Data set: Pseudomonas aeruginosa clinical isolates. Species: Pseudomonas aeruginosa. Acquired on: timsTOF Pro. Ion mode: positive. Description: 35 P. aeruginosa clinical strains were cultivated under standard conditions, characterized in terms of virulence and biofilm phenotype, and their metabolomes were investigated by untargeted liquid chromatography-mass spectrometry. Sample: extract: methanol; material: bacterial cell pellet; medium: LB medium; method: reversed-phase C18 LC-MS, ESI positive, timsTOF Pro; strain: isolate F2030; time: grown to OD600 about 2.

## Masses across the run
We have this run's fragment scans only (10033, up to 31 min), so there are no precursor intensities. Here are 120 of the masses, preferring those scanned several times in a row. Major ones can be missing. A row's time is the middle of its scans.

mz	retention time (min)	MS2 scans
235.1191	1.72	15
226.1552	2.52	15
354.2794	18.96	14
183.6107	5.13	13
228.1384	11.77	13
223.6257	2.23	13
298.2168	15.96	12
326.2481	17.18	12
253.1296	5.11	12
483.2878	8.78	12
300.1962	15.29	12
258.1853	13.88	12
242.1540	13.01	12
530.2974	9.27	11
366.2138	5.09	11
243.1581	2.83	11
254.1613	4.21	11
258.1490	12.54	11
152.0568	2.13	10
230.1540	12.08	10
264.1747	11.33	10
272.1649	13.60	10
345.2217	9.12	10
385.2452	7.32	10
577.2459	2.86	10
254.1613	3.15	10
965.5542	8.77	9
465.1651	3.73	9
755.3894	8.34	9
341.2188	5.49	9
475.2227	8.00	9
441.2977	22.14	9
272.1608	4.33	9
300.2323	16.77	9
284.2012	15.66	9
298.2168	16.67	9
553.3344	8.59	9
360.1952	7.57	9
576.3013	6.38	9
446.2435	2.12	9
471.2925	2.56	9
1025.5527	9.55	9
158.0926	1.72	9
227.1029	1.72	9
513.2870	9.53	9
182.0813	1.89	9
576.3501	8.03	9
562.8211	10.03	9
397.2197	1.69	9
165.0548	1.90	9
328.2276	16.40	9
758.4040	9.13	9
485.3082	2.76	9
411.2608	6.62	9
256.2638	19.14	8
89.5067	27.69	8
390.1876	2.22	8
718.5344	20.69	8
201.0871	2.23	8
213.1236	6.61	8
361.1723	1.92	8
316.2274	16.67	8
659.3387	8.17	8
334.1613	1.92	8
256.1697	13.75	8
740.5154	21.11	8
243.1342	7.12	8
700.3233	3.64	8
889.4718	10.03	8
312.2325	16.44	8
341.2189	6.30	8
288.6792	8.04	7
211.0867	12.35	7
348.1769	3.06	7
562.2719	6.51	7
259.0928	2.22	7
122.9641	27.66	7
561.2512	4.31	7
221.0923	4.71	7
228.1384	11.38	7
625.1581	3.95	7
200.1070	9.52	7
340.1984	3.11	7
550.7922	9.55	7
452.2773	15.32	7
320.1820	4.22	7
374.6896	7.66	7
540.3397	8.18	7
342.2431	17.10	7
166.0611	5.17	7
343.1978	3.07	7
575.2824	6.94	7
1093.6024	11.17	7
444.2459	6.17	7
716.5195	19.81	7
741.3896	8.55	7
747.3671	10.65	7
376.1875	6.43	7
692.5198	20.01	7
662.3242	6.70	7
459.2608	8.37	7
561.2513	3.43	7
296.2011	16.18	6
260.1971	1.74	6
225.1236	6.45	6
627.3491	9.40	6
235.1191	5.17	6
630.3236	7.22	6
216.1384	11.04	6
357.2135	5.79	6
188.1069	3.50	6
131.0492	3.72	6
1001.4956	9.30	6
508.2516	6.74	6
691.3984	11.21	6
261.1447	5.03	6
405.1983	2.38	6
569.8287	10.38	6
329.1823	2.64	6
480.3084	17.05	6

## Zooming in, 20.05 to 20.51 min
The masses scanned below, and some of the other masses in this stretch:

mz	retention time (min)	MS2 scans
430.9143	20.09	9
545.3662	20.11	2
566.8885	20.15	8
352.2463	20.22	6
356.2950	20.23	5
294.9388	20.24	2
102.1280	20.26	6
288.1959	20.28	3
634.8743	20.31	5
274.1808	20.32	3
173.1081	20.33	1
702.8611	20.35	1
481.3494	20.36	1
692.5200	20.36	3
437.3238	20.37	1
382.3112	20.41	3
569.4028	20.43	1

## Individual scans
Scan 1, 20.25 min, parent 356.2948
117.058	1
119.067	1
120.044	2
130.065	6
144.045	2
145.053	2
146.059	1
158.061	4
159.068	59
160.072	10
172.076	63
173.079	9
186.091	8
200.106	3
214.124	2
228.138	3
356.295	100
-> Likely formula C24H37NO ([M+H]+, ion C24H38NO+). (p = 0.98).
Annotated peaks:
m/z 356.295 precursor
m/z 228.138 C15H18NO+
m/z 186.091 C12H12NO+
m/z 172.076 C11H10NO+
m/z 159.068 C10H9NO+•
m/z 158.061 C10H8NO+
m/z 130.065 C9H8N+
Chance of each structure for C24H37NO [M+H]+:
CCCCCCCCCCCCCCCc1cc(=O)c2ccccc2[nH]1 (in silico): 0.16
something else: 0.84

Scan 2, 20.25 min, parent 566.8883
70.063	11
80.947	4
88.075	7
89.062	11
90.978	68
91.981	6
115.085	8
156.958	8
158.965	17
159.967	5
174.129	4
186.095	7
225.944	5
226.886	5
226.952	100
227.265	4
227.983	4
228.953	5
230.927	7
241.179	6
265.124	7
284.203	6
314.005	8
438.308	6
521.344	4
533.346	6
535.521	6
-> Likely salt cluster ion. This scan alone may not settle the call. (p = 0.78)

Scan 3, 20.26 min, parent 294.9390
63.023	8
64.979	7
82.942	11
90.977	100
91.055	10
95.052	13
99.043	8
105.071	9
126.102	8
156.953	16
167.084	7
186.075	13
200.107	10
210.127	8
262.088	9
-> Likely salt cluster ion. This scan alone may not settle the call. (p = 0.95)

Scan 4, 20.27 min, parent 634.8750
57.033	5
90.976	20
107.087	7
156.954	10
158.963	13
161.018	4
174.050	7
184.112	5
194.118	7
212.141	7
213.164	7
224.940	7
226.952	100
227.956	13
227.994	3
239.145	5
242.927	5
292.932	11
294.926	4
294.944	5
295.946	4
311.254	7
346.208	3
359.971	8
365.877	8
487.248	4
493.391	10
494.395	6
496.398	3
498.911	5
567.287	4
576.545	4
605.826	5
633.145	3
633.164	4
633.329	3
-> Likely salt cluster ion. This scan alone may not settle the call. (p = 0.78)

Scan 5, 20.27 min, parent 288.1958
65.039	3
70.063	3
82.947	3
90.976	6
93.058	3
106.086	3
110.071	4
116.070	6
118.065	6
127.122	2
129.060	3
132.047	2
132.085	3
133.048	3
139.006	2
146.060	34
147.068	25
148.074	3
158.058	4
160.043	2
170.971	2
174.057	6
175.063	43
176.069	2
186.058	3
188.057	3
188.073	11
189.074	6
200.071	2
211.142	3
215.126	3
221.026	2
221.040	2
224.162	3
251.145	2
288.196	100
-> The ion is C18H26NO2+. This scan alone may not settle the call. (p = 0.95).
Annotated peaks:
m/z 288.196 precursor
m/z 175.063 C10H9NO2+•
m/z 147.068 C9H9NO+•
m/z 146.060 C9H8NO+
m/z 118.065 C8H8N+
m/z 116.070 C5H10NO2+
m/z 106.086 C4H12NO2+
m/z 65.039 C5H5+

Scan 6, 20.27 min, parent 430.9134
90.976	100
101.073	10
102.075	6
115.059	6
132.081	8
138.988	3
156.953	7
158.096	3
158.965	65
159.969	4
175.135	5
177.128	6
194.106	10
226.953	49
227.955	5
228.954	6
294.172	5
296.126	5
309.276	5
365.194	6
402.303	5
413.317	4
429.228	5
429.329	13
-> Likely salt cluster ion. (p = 0.80)

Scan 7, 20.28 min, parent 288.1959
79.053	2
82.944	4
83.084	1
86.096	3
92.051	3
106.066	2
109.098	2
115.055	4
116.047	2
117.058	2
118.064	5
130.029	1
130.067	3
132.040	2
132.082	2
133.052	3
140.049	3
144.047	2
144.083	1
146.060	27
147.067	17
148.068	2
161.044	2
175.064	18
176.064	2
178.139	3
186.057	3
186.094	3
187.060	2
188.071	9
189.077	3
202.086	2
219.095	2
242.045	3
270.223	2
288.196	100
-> The ion is C18H26NO2+. This scan alone may not settle the call. (p = 0.95).
Annotated peaks:
m/z 288.196 precursor
m/z 202.086 C12H12NO2+ loss of C6H14
m/z 188.071 C11H10NO2+
m/z 147.067 C9H9NO+•
m/z 146.060 C9H8NO+
m/z 140.049 C10H6N+
m/z 133.052 C8H7NO+•
m/z 115.055 C9H7+
m/z 106.066 C7H8N+
m/z 86.096 C5H12N+

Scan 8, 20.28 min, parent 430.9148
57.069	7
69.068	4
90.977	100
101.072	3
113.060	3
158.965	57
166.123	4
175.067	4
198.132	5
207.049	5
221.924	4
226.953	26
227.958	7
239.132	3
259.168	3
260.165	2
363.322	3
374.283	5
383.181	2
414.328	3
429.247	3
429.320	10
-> Likely salt cluster ion. (p = 0.84)

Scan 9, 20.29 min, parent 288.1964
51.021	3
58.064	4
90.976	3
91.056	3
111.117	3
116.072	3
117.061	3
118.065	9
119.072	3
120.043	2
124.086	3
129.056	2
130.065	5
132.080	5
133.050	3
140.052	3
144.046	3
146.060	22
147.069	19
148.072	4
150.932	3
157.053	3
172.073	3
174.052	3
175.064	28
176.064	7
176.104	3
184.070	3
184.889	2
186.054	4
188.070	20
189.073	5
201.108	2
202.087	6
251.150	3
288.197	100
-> Tentative composition C18H26NO2+. This scan alone may not settle the call. (p = 0.86).
Annotated peaks:
m/z 288.197 precursor
m/z 202.087 C12H12NO2+ loss of C6H14
m/z 188.070 C11H10NO2+
m/z 175.064 C10H9NO2+•
m/z 157.053 C10H7NO+•
m/z 147.069 C9H9NO+•
m/z 146.060 C9H8NO+
m/z 132.080 C9H10N+
m/z 130.065 C9H8N+
m/z 119.072 C8H9N+•
m/z 118.065 C8H8N+
m/z 111.117 C8H15+

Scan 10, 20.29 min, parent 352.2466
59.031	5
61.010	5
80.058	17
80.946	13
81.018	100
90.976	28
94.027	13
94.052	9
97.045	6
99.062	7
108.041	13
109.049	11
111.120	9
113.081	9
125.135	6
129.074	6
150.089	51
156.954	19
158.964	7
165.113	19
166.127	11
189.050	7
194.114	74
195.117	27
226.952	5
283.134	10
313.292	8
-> Tentative composition C18H35NNaO4+. (p = 0.62).
Annotated peaks:
m/z 194.114 C9H17NNaO2+
m/z 150.089 C7H13NNaO+
Chance of each structure for C18H35NO4 [M+Na]+:
CCCCCCCCC1OOC(CCCCCCCC(N)=O)O1 (in silico): 0.14
something else: 0.86

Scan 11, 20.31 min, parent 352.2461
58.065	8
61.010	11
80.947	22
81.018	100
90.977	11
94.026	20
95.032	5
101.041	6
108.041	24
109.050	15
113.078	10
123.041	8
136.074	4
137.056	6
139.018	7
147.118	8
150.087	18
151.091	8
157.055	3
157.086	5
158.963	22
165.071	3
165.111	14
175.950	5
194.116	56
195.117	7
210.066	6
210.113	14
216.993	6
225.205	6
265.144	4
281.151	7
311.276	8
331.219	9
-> Likely formula C18H35NO4 ([M+Na]+, ion C18H35NNaO4+). This scan alone may not settle the call. (p = 0.71).
Annotated peaks:
m/z 194.116 C9H17NNaO2+
m/z 157.086 C8H13O3+
m/z 136.074 C6H11NNaO+
m/z 123.041 C5H8NaO2+
m/z 109.050 C3H9O4+
m/z 108.041 C4H7NNaO+
m/z 94.026 C3H5NNaO+
m/z 58.065 C3H8N+
Chance of each structure for C18H35NO4 [M+Na]+:
CCCCCCCCC1OOC(CCCCCCCC(N)=O)O1 (in silico): 0.11
something else: 0.89

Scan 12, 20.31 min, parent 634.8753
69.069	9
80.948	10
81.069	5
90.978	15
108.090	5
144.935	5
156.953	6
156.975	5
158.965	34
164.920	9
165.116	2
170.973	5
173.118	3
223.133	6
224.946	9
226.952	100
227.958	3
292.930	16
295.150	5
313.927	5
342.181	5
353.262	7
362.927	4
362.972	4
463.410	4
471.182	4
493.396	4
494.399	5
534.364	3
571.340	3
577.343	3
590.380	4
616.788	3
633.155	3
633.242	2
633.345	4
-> Likely salt cluster ion. This scan alone may not settle the call. (p = 0.78)

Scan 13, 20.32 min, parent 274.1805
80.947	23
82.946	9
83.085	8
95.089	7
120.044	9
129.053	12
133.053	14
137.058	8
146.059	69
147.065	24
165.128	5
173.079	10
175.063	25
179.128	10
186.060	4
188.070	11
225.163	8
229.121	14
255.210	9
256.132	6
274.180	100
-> Likely formula C17H23NO2 ([M+H]+, ion C17H24NO2+). (p = 0.85).
Annotated peaks:
m/z 274.180 precursor
m/z 188.070 C11H10NO2+ loss of C6H14
m/z 175.063 C10H9NO2+•
m/z 165.128 C11H17O+
m/z 146.059 C9H8NO+
m/z 133.053 C8H7NO+•
m/z 120.044 C7H6NO+
m/z 83.085 C6H11+
Chance of each structure for C17H23NO2 [M+H]+:
4-hydroxy-3-octyl-1H-quinolin-2-one, CCCCCCCCc1c(O)c2ccccc2[nH]c1=O: 0.12
3-hydroxy-2-octyl-1H-quinolin-4-one, CCCCCCCCc1nc2ccccc2c(O)c1O (in silico): 0.10
2-n-octyl-4-hydroxyquinoline N-oxide, CCCCCCCCc1cc(O)c2ccccc2[n+]1[O-]: 0.03
something else: 0.75

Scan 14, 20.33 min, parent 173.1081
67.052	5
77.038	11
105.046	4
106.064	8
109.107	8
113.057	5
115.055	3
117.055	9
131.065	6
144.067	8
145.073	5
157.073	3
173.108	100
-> Tentative composition C11H13N2+. This scan alone may not settle the call.

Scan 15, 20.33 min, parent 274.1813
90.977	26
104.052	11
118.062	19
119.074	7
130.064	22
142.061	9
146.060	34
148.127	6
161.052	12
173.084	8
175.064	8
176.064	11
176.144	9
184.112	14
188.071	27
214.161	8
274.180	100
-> Tentative composition C17H24NO2+. This scan alone may not settle the call.

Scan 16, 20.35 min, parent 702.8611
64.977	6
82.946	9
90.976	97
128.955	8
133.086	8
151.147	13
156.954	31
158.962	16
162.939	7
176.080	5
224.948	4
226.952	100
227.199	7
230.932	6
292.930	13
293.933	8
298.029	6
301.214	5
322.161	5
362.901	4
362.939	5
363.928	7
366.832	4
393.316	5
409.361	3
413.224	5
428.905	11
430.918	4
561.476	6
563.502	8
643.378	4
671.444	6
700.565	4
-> Likely salt cluster ion. This scan alone may not settle the call. (p = 0.80)

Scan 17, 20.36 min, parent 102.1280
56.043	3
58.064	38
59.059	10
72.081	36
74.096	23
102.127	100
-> Likely formula C6H15N ([M+H]+, ion C6H16N+). (p = 0.97). Class: Organonitrogen compounds.
Annotated peaks:
m/z 102.127 precursor
m/z 74.096 C4H12N+ loss of C2H4
m/z 72.081 C4H10N+ loss of C2H6
Chance of each structure for C6H15N [M+H]+:
hexylamine, CCCCCCN: 0.48
Triethylamine, CCN(CC)CC: 0.16
2-hexanamine, CCCCC(C)N: 0.05
something else: 0.31

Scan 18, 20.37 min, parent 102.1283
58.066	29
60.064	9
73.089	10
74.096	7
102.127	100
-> Likely formula C6H15N ([M+H]+, ion C6H16N+). (p = 0.89). Class: Organonitrogen compounds.
Annotated peaks:
m/z 102.127 precursor
m/z 74.096 C4H12N+ loss of C2H4
m/z 58.066 C3H8N+ loss of C3H8
Chance of each structure for C6H15N [M+H]+:
Triethylamine, CCN(CC)CC: 0.35
hexylamine, CCCCCCN: 0.05
[CH2-]C[N+](C)(C)CC: 0.04
something else: 0.56

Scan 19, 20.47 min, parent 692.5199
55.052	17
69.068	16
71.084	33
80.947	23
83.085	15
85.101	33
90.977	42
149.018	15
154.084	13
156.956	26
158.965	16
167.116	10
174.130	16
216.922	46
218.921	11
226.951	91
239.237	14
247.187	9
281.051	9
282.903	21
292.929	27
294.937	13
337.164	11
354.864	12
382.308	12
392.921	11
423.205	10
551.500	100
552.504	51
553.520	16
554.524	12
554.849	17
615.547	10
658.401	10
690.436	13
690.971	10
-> PE 32:0, C37H74NO8P, [M+H]+; phosphatidylethanolamine by its class-specific fragments. Sum composition; the individual chains are not resolved.
Annotated peaks:
m/z 553.520 C35H69O4+
m/z 382.308 C19H45NO4P+
m/z 239.237 C16H31O+
m/z 156.956 C4NO4P+•
m/z 85.101 C6H13+
m/z 83.085 C6H11+

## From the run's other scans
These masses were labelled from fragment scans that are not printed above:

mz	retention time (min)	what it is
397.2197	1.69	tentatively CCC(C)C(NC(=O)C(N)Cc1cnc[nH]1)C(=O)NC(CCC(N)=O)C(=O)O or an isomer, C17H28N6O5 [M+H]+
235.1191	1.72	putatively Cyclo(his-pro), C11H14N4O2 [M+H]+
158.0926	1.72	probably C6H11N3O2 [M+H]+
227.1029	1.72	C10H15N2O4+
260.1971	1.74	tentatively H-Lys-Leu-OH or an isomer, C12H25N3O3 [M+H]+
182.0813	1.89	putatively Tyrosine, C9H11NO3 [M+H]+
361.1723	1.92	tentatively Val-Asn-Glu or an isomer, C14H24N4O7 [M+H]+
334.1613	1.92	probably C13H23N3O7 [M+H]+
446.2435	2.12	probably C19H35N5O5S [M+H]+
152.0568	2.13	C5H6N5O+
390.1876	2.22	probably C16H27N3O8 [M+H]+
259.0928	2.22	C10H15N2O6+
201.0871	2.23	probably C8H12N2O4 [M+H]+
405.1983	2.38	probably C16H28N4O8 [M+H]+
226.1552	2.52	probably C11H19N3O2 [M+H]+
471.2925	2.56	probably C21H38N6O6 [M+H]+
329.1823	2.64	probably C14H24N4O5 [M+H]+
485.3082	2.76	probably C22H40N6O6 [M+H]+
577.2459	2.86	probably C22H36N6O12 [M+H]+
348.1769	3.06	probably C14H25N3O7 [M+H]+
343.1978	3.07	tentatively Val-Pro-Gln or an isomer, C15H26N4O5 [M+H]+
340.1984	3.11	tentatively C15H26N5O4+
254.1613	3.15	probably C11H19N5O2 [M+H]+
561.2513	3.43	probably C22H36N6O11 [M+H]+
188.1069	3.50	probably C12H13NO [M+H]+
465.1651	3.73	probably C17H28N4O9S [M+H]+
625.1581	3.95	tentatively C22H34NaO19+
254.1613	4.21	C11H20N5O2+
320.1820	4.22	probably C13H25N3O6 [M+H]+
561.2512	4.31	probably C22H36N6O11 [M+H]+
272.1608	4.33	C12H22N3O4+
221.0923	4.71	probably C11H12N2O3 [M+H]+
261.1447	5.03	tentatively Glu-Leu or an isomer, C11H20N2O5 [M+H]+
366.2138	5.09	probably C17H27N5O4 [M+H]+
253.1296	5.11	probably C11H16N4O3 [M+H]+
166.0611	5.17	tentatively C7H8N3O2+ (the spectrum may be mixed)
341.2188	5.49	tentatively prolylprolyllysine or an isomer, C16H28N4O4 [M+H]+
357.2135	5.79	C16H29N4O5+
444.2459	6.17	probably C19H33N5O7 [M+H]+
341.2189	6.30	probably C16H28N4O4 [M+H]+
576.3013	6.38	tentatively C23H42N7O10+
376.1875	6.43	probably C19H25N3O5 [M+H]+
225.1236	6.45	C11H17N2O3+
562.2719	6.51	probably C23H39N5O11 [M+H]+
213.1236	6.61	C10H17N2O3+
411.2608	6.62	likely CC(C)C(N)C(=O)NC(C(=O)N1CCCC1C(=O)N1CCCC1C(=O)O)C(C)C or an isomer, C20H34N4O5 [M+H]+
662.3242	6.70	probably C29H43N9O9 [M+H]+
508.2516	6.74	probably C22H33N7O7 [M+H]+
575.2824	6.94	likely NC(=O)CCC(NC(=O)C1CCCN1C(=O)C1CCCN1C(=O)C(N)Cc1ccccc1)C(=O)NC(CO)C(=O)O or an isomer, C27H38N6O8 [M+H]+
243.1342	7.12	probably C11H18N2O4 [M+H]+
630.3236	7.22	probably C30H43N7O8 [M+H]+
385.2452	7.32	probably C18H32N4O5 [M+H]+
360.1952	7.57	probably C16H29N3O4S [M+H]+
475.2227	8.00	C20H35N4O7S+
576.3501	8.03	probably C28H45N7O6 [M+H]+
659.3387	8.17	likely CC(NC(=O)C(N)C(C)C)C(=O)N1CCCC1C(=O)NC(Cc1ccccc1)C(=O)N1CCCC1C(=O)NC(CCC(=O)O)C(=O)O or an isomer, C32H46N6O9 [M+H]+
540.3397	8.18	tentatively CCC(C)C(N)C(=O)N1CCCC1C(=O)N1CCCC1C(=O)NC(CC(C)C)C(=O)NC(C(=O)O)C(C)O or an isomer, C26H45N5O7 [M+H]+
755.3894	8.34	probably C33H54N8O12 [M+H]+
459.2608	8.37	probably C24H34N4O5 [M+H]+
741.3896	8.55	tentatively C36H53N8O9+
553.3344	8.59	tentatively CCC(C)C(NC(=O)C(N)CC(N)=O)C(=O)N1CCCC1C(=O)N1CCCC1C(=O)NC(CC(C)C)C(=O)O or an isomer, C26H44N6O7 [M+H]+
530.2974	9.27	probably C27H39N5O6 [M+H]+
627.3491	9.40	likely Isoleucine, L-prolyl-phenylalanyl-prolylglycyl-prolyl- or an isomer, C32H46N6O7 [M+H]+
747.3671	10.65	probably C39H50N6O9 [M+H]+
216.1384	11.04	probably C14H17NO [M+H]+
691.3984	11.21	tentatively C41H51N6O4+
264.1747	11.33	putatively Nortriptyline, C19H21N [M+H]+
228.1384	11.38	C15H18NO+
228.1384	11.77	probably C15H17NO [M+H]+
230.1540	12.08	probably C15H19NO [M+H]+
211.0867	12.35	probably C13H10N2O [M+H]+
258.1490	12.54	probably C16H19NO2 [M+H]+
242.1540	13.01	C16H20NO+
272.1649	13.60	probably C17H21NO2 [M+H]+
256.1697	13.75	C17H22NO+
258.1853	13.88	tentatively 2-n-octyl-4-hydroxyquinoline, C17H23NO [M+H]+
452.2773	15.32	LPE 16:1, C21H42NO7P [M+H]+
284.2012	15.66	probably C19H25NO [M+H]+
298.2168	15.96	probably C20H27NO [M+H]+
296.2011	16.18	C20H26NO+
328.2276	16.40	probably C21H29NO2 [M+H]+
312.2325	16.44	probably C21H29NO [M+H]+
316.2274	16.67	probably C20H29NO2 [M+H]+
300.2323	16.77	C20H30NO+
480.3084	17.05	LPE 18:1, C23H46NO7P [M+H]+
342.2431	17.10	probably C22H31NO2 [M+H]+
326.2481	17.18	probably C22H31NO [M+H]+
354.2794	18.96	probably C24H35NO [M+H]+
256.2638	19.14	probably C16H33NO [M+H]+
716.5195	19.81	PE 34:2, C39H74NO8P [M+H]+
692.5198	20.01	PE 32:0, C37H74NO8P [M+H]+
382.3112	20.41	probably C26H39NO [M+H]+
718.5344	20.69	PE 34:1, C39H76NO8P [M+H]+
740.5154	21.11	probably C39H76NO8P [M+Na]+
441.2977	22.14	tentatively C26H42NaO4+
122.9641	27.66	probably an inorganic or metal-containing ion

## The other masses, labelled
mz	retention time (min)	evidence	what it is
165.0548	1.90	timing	probably [M+H-NH3]+ of the molecule that gives 182.0813 (putatively Tyrosine)
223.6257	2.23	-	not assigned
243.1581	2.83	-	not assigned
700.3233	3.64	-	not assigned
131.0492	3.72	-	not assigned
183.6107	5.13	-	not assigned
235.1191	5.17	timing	probably [M+H-H2O]+ of the molecule that gives 253.1296 (C11H16N4O3)
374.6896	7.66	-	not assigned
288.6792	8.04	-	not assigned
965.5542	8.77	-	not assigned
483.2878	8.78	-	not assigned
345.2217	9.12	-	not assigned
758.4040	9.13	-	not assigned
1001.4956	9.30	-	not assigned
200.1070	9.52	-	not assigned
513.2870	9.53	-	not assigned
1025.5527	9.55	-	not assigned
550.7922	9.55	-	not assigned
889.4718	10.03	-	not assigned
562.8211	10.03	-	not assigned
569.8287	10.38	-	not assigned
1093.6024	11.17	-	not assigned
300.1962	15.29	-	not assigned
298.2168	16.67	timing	probably [M+H-H2O]+ of the molecule that gives 316.2274 (C20H29NO2)
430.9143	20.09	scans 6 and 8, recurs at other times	probably a salt cluster ion (perhaps background, or a peak's tail)
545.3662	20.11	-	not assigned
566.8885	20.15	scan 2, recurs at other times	probably a salt cluster ion (perhaps background, or a peak's tail)
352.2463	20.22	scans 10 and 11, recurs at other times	probably C18H35NO4 [M+Na]+ (perhaps background, or a peak's tail)
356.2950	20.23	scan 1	probably C24H37NO [M+H]+
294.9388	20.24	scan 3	probably a salt cluster ion
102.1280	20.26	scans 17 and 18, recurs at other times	probably C6H15N [M+H]+ (perhaps background, or a peak's tail)
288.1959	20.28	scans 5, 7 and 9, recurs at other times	probably C18H26NO2+ (perhaps background, or a peak's tail)
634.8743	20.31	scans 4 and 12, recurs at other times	probably a salt cluster ion (perhaps background, or a peak's tail)
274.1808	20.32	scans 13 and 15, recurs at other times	probably C17H23NO2 [M+H]+ (perhaps background, or a peak's tail)
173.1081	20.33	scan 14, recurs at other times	tentatively C11H13N2+ (perhaps background, or a peak's tail)
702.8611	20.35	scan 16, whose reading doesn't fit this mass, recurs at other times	not assigned (perhaps background, or a peak's tail)
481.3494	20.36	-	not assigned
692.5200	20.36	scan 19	PE 32:0, C37H74NO8P [M+H]+
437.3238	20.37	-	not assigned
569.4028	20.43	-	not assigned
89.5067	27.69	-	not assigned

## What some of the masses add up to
- At 1.89 min, 2 masses probably come from one molecule, putatively Tyrosine (C9H11NO3): 182.0813 [M+H]+ and 165.0548 [M+H-NH3]+.
- At 5.11 min, 2 masses probably come from one molecule, C11H16N4O3: 253.1296 [M+H]+ and 235.1191 [M+H-H2O]+.
- At 16.67 min, 2 masses probably come from one molecule, C20H29NO2: 316.2274 [M+H]+ and 298.2168 [M+H-H2O]+.